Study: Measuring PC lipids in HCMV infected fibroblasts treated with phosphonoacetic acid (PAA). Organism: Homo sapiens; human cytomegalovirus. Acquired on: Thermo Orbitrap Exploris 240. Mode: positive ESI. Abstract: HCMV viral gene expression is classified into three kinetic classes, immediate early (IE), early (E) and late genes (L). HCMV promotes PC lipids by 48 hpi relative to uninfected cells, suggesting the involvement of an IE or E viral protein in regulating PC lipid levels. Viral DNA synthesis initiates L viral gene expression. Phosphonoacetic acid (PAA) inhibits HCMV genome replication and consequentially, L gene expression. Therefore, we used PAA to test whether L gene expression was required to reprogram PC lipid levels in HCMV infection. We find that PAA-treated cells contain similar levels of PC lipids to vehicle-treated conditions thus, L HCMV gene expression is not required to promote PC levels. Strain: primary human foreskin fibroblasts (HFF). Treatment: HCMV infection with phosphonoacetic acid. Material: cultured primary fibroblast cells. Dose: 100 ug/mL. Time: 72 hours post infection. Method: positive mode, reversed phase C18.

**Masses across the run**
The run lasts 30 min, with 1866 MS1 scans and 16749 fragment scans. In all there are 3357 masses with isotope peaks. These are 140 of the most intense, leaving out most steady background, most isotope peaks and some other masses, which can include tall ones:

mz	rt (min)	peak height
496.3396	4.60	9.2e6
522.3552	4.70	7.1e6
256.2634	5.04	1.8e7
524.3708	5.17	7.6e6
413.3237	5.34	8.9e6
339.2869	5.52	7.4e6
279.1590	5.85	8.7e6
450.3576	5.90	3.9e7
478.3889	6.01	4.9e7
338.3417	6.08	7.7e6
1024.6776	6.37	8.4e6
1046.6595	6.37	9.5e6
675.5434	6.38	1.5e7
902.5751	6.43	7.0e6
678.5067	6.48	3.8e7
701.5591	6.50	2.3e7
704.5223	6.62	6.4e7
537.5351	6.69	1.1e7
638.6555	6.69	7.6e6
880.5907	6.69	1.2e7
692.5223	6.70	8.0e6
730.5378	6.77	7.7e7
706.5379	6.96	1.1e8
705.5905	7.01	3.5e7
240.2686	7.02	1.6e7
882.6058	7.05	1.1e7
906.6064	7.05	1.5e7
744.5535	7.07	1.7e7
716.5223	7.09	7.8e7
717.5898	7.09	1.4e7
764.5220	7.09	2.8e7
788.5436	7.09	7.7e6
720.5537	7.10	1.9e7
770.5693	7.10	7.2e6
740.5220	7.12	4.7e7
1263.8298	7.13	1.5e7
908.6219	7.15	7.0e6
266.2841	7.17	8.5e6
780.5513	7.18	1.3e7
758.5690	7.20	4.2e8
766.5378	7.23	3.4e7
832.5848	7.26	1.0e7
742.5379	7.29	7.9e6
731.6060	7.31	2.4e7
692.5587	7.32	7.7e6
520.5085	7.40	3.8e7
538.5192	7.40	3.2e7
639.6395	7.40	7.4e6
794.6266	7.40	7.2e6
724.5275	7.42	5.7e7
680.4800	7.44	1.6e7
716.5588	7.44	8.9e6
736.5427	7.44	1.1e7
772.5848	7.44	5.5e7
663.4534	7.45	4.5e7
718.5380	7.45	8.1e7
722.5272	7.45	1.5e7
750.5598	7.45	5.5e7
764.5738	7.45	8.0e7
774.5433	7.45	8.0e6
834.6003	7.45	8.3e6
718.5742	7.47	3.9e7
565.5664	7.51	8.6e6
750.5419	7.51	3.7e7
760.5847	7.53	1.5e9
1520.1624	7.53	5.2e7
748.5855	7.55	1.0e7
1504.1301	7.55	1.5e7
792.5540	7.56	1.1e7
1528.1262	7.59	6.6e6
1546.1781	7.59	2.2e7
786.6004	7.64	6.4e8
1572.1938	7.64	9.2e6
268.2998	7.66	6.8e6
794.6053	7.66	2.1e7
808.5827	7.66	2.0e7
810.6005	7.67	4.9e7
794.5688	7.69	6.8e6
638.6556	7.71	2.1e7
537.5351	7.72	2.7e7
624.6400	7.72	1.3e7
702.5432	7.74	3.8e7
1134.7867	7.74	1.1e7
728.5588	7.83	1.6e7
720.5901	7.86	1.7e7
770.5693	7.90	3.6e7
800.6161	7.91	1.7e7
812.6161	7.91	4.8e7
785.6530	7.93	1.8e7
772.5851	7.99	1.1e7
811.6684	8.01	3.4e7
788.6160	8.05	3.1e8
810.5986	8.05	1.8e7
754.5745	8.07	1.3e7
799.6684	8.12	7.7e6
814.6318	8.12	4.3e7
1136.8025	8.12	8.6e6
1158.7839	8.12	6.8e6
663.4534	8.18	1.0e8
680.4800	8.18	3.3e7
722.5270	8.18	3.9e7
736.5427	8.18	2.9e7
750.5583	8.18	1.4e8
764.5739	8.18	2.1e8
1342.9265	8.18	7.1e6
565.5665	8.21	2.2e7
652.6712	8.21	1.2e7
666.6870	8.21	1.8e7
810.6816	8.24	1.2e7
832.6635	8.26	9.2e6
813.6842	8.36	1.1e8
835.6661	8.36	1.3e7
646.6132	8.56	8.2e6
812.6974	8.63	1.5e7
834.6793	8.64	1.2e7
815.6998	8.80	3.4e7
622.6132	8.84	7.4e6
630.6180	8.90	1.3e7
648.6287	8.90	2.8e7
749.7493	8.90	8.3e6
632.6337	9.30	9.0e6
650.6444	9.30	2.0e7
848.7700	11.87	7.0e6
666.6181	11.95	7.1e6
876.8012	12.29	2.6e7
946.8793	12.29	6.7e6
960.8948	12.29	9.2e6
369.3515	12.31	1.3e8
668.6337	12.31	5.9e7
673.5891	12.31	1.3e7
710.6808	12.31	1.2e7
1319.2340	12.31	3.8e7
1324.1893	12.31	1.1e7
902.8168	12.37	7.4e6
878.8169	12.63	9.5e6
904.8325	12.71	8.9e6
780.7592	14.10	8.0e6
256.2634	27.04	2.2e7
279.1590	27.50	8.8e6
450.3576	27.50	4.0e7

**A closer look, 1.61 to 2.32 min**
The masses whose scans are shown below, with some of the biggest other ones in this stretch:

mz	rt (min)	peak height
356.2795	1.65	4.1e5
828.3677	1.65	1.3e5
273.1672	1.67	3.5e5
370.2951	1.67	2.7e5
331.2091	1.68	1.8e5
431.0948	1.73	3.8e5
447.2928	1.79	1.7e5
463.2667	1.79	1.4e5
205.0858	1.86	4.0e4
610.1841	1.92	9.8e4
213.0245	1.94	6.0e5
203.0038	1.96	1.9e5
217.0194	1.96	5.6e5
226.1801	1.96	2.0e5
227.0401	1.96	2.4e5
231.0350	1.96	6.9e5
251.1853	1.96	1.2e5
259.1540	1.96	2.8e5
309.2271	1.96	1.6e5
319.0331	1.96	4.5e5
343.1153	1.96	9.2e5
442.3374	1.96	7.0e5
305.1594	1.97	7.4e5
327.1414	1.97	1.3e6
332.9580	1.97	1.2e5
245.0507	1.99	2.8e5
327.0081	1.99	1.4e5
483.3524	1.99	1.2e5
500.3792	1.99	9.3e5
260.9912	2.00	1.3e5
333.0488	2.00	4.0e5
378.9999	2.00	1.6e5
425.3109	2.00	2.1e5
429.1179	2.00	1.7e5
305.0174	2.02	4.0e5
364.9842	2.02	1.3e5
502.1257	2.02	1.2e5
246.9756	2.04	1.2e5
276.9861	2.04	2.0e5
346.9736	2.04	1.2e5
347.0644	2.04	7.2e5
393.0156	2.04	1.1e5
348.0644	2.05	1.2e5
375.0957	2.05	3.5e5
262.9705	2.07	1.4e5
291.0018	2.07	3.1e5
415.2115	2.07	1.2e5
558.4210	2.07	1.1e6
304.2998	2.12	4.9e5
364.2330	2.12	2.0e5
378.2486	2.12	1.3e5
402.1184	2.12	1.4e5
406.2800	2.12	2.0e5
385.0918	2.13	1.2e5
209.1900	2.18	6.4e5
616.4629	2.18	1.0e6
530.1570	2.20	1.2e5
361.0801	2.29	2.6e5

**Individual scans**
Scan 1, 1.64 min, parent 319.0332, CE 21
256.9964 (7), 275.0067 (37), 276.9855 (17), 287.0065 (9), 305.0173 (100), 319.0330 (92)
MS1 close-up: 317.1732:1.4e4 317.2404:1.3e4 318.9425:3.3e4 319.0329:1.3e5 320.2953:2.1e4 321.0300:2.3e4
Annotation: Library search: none. Ranked ion formulas (unconfirmed): C8H15O11S+, score 0.73. Assuming C8H15O11S+: assigned product ions: 305.0173 C7H13O11S+, 287.0065 C7H11O10S+, 276.9855 C5H9O11S+, 275.0067 C6H11O10S+, 256.9964 C6H9O9S+. Precursor loses C3H6 to 276.9855.

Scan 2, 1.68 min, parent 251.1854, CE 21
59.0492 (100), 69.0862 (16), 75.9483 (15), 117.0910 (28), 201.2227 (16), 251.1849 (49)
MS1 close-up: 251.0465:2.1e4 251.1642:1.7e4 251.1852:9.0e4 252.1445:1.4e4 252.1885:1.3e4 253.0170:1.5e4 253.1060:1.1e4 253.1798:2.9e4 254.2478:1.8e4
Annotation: [M+H]+ of C12H26O5, probably Tetrapropylene glycol, CC(O)COC(C)COC(C)COC(C)CO.
Peak assignments: 251.1849 precursor; 117.0910 C6H13O2+; 59.0492 C3H7O+
Possible structures for C12H26O5 [M+H]+ (probability): Tetrapropylene glycol, CC(O)COC(C)COC(C)COC(C)CO (0.70); something else (0.30)

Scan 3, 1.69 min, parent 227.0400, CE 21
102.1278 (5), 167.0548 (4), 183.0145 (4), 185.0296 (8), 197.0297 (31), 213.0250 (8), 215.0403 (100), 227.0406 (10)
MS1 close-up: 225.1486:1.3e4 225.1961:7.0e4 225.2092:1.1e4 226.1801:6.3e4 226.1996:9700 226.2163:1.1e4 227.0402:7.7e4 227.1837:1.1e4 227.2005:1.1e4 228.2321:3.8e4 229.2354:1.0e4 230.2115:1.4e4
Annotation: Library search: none. Ranked ion formulas (unconfirmed): C7H15O4S2+, score 0.35. Precursor loses CH2O to 197.0297.

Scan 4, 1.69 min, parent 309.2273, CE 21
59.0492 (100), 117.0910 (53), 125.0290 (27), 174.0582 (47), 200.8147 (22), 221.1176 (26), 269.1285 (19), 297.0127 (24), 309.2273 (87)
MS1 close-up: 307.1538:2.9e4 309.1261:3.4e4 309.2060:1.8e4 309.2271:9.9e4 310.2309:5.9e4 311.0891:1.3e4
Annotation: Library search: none. No confident formula.

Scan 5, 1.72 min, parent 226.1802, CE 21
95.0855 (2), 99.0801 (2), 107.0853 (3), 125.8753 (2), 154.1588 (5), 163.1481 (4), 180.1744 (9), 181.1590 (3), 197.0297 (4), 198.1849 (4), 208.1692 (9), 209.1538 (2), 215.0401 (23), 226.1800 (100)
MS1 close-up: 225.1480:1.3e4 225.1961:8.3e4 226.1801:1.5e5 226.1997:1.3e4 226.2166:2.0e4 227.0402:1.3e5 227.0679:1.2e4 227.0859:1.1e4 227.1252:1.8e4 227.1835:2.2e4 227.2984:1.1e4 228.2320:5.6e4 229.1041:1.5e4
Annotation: Best ion formula, uncertain: C13H24NO2+. The call may need more than this one scan.
Peak assignments: 226.1800 precursor; 209.1538 C13H21O2+ (loss of NH3); 208.1692 C13H22NO+ (loss of H2O); 198.1849 C12H24NO+ (loss of CO); 181.1590 C12H21O+ (loss of CH3NO); 180.1744 C12H22N+ (loss of CH2O2); 163.1481 C12H19+ (loss of CH5NO2); 154.1588 C10H20N+ (loss of C3H4O2); 107.0853 C8H11+; 99.0801 C6H11O+; 95.0855 C7H11+

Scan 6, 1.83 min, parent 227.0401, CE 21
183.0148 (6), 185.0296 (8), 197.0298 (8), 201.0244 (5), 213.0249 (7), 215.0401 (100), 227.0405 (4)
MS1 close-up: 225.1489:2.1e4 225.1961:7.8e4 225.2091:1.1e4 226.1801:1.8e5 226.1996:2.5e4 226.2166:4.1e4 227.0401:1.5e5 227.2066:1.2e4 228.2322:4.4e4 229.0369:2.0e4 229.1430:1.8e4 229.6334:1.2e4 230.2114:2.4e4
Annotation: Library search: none. Ranked ion formulas (unconfirmed): C7H15O4S2+, score 0.43; C10H12ClN2S+, score 0.23.

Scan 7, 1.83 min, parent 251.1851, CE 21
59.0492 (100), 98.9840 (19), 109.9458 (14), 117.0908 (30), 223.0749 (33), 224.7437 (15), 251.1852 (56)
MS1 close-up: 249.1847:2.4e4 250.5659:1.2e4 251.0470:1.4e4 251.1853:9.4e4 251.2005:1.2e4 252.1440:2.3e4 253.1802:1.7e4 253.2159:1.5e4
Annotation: Tentatively Tetrapropylene glycol, CC(O)COC(C)COC(C)COC(C)CO (C12H26O5, [M+H]+). Class: Organooxygen compounds.
Peak assignments: 251.1852 precursor; 117.0908 C6H13O2+; 59.0492 C3H7O+
Possible structures for C12H26O5 [M+H]+ (probability): Tetrapropylene glycol, CC(O)COC(C)COC(C)COC(C)CO (0.50); CC(O)COCC(C)OC(C)COCC(C)O (0.07); 1-[2-[2-(2-hydroxypropoxy)propoxy]propoxy]propan-2-ol, CC(O)COCC(C)OCC(C)OCC(C)O (0.06); 3-[3-[3-(3-hydroxypropoxy)propoxy]propoxy]propan-1-ol, OCCCOCCCOCCCOCCCO (0.04); something else (0.33)

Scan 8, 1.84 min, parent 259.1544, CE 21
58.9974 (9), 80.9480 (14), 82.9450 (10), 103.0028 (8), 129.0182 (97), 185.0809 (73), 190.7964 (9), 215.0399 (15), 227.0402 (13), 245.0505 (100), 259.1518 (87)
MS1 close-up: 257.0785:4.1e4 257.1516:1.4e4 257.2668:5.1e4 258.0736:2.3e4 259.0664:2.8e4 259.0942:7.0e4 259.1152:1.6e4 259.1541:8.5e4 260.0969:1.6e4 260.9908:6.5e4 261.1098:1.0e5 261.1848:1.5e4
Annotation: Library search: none. No confident formula. The spectrum may be mixed.

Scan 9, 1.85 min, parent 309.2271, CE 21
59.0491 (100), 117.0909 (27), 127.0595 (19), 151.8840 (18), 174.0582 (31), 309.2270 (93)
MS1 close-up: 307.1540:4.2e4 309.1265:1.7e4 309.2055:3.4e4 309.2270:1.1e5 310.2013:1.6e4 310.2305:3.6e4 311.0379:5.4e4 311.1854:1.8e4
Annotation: [M+H]+ of C15H32O6, probably PPG (5), CC(O)COC(C)COC(C)COC(C)COC(C)CO. Class: Organooxygen compounds.
Peak assignments: 309.2270 precursor; 117.0909 C6H13O2+; 59.0491 C3H7O+
Possible structures for C15H32O6 [M+H]+ (probability): PPG (5), CC(O)COC(C)COC(C)COC(C)COC(C)CO (0.81); something else (0.19)

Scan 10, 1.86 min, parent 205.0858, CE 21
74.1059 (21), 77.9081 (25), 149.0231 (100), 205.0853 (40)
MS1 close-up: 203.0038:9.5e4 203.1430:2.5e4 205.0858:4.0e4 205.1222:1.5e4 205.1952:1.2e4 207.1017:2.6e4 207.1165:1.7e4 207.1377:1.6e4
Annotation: Ion formula C12H13O3+; adduct and structure open.
Peak assignments: 205.0853 precursor; 149.0231 C8H5O3+ (loss of C4H8)

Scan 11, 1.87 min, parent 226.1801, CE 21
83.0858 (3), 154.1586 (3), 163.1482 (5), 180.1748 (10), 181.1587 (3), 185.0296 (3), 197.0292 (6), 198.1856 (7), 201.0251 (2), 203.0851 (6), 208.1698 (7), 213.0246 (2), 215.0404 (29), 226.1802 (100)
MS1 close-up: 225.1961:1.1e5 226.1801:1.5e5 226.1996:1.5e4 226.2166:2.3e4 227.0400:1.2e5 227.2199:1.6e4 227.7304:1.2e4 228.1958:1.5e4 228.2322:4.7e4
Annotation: Best ion formula, uncertain: C13H24NO2+. The call may need more than this one scan.

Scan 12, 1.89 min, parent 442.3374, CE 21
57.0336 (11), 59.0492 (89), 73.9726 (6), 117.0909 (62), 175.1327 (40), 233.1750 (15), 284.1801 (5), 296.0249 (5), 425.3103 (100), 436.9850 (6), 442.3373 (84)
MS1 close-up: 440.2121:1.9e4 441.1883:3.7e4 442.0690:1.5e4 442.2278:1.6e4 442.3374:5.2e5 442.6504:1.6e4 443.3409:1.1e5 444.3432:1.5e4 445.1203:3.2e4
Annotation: [M+NH4]+ of C21H44O8, probably PPG (7), CC(O)COC(C)COC(C)COC(C)COC(C)COC(C)COC(C)CO.
Peak assignments: 442.3373 precursor; 425.3103 C21H45O8+ (loss of NH3); 233.1750 C12H25O4+; 175.1327 C9H19O3+; 117.0909 C6H13O2+; 59.0492 C3H7O+; 57.0336 C3H5O+
Possible structures for C21H44O8 [M+NH4]+ (probability): PPG (7), CC(O)COC(C)COC(C)COC(C)COC(C)COC(C)COC(C)CO (0.83); CC(O)COCC(C)OCC(C)OCC(C)OCC(C)OCC(C)OCC(C)O (0.03); something else (0.14)

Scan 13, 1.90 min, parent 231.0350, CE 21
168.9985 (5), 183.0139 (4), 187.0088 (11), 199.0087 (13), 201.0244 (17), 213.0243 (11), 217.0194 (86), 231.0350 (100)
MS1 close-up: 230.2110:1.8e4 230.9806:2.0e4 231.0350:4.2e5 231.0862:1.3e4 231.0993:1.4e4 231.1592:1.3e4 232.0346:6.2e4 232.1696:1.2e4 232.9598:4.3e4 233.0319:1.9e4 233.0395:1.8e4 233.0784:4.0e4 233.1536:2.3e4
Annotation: Reads as metal adduct ion.

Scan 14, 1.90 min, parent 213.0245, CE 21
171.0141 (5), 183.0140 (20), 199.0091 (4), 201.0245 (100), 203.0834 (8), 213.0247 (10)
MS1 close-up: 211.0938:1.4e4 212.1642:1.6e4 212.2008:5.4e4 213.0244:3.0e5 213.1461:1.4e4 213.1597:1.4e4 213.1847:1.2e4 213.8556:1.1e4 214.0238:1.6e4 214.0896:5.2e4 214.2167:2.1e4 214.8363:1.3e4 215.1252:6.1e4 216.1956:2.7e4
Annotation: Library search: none. Ranked ion formulas (unconfirmed): C6H13O4S2+, score 0.51; C9H10ClN2S+, score 0.23. Top candidate: [M+H]+ of C6H12O4S2. Assuming C6H13O4S2+: fragments: 199.0091 C5H11O4S2+, 183.0140 C5H11O3S2+, 171.0141 C4H11O3S2+. Precursor loses CH2O to 183.0140.

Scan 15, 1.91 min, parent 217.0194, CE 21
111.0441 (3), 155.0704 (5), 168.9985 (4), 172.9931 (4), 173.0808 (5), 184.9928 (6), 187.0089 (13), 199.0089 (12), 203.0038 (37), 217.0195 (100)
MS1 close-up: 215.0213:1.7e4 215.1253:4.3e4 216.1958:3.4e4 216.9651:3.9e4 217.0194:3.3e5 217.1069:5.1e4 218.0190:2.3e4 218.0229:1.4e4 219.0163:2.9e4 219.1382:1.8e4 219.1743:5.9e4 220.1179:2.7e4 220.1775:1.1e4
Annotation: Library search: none. Ranked ion formulas (unconfirmed): C7H10N2O2PS+, score 0.24; C5H13O5S2+, score 0.14. Precursor loses H2O to 199.0089, CH2O to 187.0089, CH4O to 184.9928.

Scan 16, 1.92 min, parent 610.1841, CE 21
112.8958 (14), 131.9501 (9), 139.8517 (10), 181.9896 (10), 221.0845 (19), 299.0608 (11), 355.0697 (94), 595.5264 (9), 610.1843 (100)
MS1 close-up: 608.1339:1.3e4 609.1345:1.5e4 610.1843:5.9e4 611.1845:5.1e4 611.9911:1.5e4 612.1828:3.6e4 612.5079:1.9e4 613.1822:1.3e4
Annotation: Reads as siloxane background ion. This scan alone may not settle the call.

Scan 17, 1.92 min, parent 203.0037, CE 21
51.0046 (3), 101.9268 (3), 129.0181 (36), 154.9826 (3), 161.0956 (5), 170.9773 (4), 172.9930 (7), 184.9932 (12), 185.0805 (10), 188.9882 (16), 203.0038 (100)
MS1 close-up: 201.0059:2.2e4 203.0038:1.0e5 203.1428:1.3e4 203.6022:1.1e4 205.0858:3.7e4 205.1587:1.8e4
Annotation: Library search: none. No confident formula. Precursor loses H2O to 184.9932, CH2O to 172.9930, CH4O to 170.9773.

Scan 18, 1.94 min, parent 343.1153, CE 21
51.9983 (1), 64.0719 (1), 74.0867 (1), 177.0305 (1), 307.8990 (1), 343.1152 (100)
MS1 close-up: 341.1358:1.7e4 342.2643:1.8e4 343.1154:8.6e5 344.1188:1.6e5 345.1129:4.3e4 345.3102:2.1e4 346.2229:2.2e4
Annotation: Best ion formula, uncertain: C17H20NaO6+.

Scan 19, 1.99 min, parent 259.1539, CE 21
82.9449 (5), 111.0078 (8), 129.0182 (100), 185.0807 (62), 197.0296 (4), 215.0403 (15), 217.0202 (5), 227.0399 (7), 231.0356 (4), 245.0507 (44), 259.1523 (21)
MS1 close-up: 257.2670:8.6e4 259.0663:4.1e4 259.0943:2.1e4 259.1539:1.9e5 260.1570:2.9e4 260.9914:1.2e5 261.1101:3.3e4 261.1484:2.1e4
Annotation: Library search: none. No confident formula.

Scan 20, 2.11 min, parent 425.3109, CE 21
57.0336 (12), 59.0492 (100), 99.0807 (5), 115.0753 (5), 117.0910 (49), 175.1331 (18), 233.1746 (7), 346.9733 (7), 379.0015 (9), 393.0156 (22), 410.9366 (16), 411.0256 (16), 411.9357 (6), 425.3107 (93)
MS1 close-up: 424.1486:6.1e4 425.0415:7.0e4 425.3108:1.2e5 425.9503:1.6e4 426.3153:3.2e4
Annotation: This mass peaks at the same time as that of scan 12, and together they fit one molecule, C21H44O8, as [M+NH4]+ there and [M+H]+ here. [M+H]+ of C21H44O8, probably PPG (7), CC(O)COC(C)COC(C)COC(C)COC(C)COC(C)COC(C)CO.
Peak assignments: 425.3107 precursor; 233.1746 C12H25O4+; 175.1331 C9H19O3+; 117.0910 C6H13O2+; 115.0753 C6H11O2+; 99.0807 C6H11O+; 59.0492 C3H7O+; 57.0336 C3H5O+
Possible structures for C21H44O8 [M+H]+ (probability): PPG (7), CC(O)COC(C)COC(C)COC(C)COC(C)COC(C)COC(C)CO (0.86); something else (0.14)

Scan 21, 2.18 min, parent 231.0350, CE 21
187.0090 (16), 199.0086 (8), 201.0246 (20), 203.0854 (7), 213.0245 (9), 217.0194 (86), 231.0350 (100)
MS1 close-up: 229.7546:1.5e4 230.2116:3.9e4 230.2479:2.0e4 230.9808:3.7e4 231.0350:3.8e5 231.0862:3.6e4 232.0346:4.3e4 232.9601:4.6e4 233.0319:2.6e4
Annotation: Reads as metal adduct ion.

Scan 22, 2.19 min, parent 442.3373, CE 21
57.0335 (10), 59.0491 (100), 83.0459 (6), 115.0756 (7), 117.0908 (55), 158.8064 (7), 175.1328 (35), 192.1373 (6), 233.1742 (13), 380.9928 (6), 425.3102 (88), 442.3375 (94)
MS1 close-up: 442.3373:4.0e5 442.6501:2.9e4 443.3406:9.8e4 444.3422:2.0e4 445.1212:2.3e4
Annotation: [M+NH4]+ of C21H44O8, probably PPG (7), CC(O)COC(C)COC(C)COC(C)COC(C)COC(C)COC(C)CO.
Peak assignments: 442.3375 precursor; 425.3102 C21H45O8+ (loss of NH3); 233.1742 C12H25O4+; 192.1373 C12H18NO+; 175.1328 C9H19O3+; 117.0908 C6H13O2+; 115.0756 C6H11O2+; 59.0491 C3H7O+; 57.0335 C3H5O+
Possible structures for C21H44O8 [M+NH4]+ (probability): PPG (7), CC(O)COC(C)COC(C)COC(C)COC(C)COC(C)COC(C)CO (0.84); CC(O)COCC(C)OCC(C)OCC(C)OCC(C)OCC(C)OCC(C)O (0.03); something else (0.13)

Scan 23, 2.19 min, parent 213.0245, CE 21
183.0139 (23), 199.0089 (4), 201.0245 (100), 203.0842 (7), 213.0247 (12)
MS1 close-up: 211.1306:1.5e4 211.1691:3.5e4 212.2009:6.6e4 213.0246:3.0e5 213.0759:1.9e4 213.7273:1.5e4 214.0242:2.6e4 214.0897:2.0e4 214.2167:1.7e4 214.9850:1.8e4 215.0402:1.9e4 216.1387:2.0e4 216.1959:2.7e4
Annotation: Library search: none. Ranked ion formulas (unconfirmed): C6H13O4S2+, score 0.48. Precursor loses CH2O to 183.0139.

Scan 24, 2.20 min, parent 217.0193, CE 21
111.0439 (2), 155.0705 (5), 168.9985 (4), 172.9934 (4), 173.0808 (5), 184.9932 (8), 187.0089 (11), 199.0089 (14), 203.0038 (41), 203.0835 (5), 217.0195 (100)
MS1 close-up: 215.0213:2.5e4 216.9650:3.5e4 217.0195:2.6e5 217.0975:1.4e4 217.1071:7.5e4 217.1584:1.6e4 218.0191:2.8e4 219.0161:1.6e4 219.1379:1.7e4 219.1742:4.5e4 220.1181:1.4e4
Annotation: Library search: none. Ranked ion formulas (unconfirmed): C8H10ClN2OS+, score 0.47; C7H10N2O2PS+, score 0.21. Precursor loses H2O to 199.0089, CH2O to 187.0089, CH4O to 184.9932.

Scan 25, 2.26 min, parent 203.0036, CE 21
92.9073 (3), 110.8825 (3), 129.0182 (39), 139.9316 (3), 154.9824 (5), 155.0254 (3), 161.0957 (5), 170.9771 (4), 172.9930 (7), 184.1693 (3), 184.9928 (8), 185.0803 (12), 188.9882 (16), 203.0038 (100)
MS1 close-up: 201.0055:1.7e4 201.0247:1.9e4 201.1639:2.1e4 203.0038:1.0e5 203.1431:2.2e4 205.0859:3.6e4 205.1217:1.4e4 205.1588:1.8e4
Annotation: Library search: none. No confident formula. Precursor loses H2O to 184.9928, CH2O to 172.9930, CH4O to 170.9771.

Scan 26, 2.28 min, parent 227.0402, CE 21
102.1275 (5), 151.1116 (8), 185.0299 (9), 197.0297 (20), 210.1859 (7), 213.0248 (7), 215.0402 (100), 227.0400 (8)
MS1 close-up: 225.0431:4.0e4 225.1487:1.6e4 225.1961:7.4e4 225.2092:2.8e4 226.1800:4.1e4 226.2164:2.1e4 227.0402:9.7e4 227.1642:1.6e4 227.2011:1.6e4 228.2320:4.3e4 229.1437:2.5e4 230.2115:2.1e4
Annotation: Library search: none. Ranked ion formulas (unconfirmed): C7H15O4S2+, score 0.41; C10H12ClN2S+, score 0.09. Precursor loses CH2O to 197.0297.

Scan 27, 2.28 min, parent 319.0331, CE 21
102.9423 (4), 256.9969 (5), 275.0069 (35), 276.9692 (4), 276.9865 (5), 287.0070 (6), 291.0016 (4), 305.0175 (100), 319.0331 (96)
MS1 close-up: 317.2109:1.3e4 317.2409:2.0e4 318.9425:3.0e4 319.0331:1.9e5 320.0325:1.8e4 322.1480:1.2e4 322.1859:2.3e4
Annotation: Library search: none. Ranked ion formulas (unconfirmed): C8H15O11S+, score 0.82; C16H16BrO2+, score 0.11. Assuming C8H15O11S+: fragments: 305.0175 C7H13O11S+, 291.0016 C6H11O11S+, 287.0070 C7H11O10S+, 276.9865 C5H9O11S+, 275.0069 C6H11O10S+, 256.9969 C6H9O9S+.

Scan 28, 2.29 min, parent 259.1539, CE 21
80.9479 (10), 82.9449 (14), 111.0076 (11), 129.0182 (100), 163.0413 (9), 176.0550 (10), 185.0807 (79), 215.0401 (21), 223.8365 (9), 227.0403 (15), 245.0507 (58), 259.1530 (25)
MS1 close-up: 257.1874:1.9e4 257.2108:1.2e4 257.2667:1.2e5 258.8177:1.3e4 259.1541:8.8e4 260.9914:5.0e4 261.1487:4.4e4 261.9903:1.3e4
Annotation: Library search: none. No confident formula.

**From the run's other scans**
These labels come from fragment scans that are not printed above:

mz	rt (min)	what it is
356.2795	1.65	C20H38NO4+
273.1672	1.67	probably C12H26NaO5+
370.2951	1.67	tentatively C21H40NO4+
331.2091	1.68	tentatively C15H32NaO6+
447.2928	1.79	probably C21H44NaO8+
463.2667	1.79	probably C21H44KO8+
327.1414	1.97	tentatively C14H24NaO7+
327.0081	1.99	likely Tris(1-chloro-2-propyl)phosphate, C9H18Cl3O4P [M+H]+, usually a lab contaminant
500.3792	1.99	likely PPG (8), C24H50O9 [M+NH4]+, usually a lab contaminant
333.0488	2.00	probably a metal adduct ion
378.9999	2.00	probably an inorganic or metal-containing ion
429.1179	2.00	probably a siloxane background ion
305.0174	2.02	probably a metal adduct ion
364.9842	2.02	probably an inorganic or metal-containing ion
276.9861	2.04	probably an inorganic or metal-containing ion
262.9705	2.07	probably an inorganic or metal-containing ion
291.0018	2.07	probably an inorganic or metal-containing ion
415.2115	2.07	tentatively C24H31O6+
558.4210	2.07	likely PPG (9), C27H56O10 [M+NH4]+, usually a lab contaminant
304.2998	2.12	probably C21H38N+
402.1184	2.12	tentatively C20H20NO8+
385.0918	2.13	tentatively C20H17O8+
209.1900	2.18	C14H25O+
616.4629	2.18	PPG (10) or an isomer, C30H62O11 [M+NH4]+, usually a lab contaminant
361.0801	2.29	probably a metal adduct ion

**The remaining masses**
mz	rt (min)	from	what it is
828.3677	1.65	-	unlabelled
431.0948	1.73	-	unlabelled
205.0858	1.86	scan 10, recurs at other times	C12H13O3+ (perhaps background, or a peak's tail)
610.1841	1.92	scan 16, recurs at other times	probably a siloxane background ion (perhaps background, or a peak's tail)
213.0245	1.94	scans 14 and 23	unlabelled
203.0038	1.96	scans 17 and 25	unlabelled
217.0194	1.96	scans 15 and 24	unlabelled
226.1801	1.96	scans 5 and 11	tentatively C13H24NO2+
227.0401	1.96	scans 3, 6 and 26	unlabelled
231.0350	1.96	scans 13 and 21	probably a metal adduct ion
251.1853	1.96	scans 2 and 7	likely Tetrapropylene glycol, C12H26O5 [M+H]+, usually a lab contaminant
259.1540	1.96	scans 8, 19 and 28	unlabelled
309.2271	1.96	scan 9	likely PPG (5), C15H32O6 [M+H]+, usually a lab contaminant
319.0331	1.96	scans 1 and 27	unlabelled
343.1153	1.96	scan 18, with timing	tentatively C17H20NaO6+, though it may just be [M+K]+ of the molecule that gives 327.1414 (tentatively C14H24O7)
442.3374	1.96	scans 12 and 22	likely PPG (7), C21H44O8 [M+NH4]+, usually a lab contaminant
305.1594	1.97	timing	probably [M+H]+ of the molecule that gives 327.1414 (tentatively C14H24O7)
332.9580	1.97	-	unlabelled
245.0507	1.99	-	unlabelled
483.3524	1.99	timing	probably [M+H]+ of the molecule that gives 500.3792 (likely PPG (8)), usually a lab contaminant
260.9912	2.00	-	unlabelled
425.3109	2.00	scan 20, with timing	probably [M+H]+ of the molecule that gives 442.3374 (likely PPG (7)), usually a lab contaminant
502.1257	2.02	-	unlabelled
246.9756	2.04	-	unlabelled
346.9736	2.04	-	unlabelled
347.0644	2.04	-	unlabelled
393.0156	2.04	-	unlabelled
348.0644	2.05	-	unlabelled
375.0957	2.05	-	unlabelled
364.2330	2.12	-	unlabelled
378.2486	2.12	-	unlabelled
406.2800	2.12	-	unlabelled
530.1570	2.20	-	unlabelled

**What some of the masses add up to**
- At 1.96 min, 2 masses probably come from one molecule, likely PPG (7) (C21H44O8), usually a lab contaminant: 442.3374 [M+NH4]+ and 425.3109 [M+H]+.
- At 1.97 min, 2 masses probably come from one molecule, C14H24O7: 327.1414 [M+Na]+ and 305.1594 [M+H]+.
- At 1.99 min, 2 masses probably come from one molecule, likely PPG (8) (C24H50O9), usually a lab contaminant: 500.3792 [M+NH4]+ and 483.3524 [M+H]+.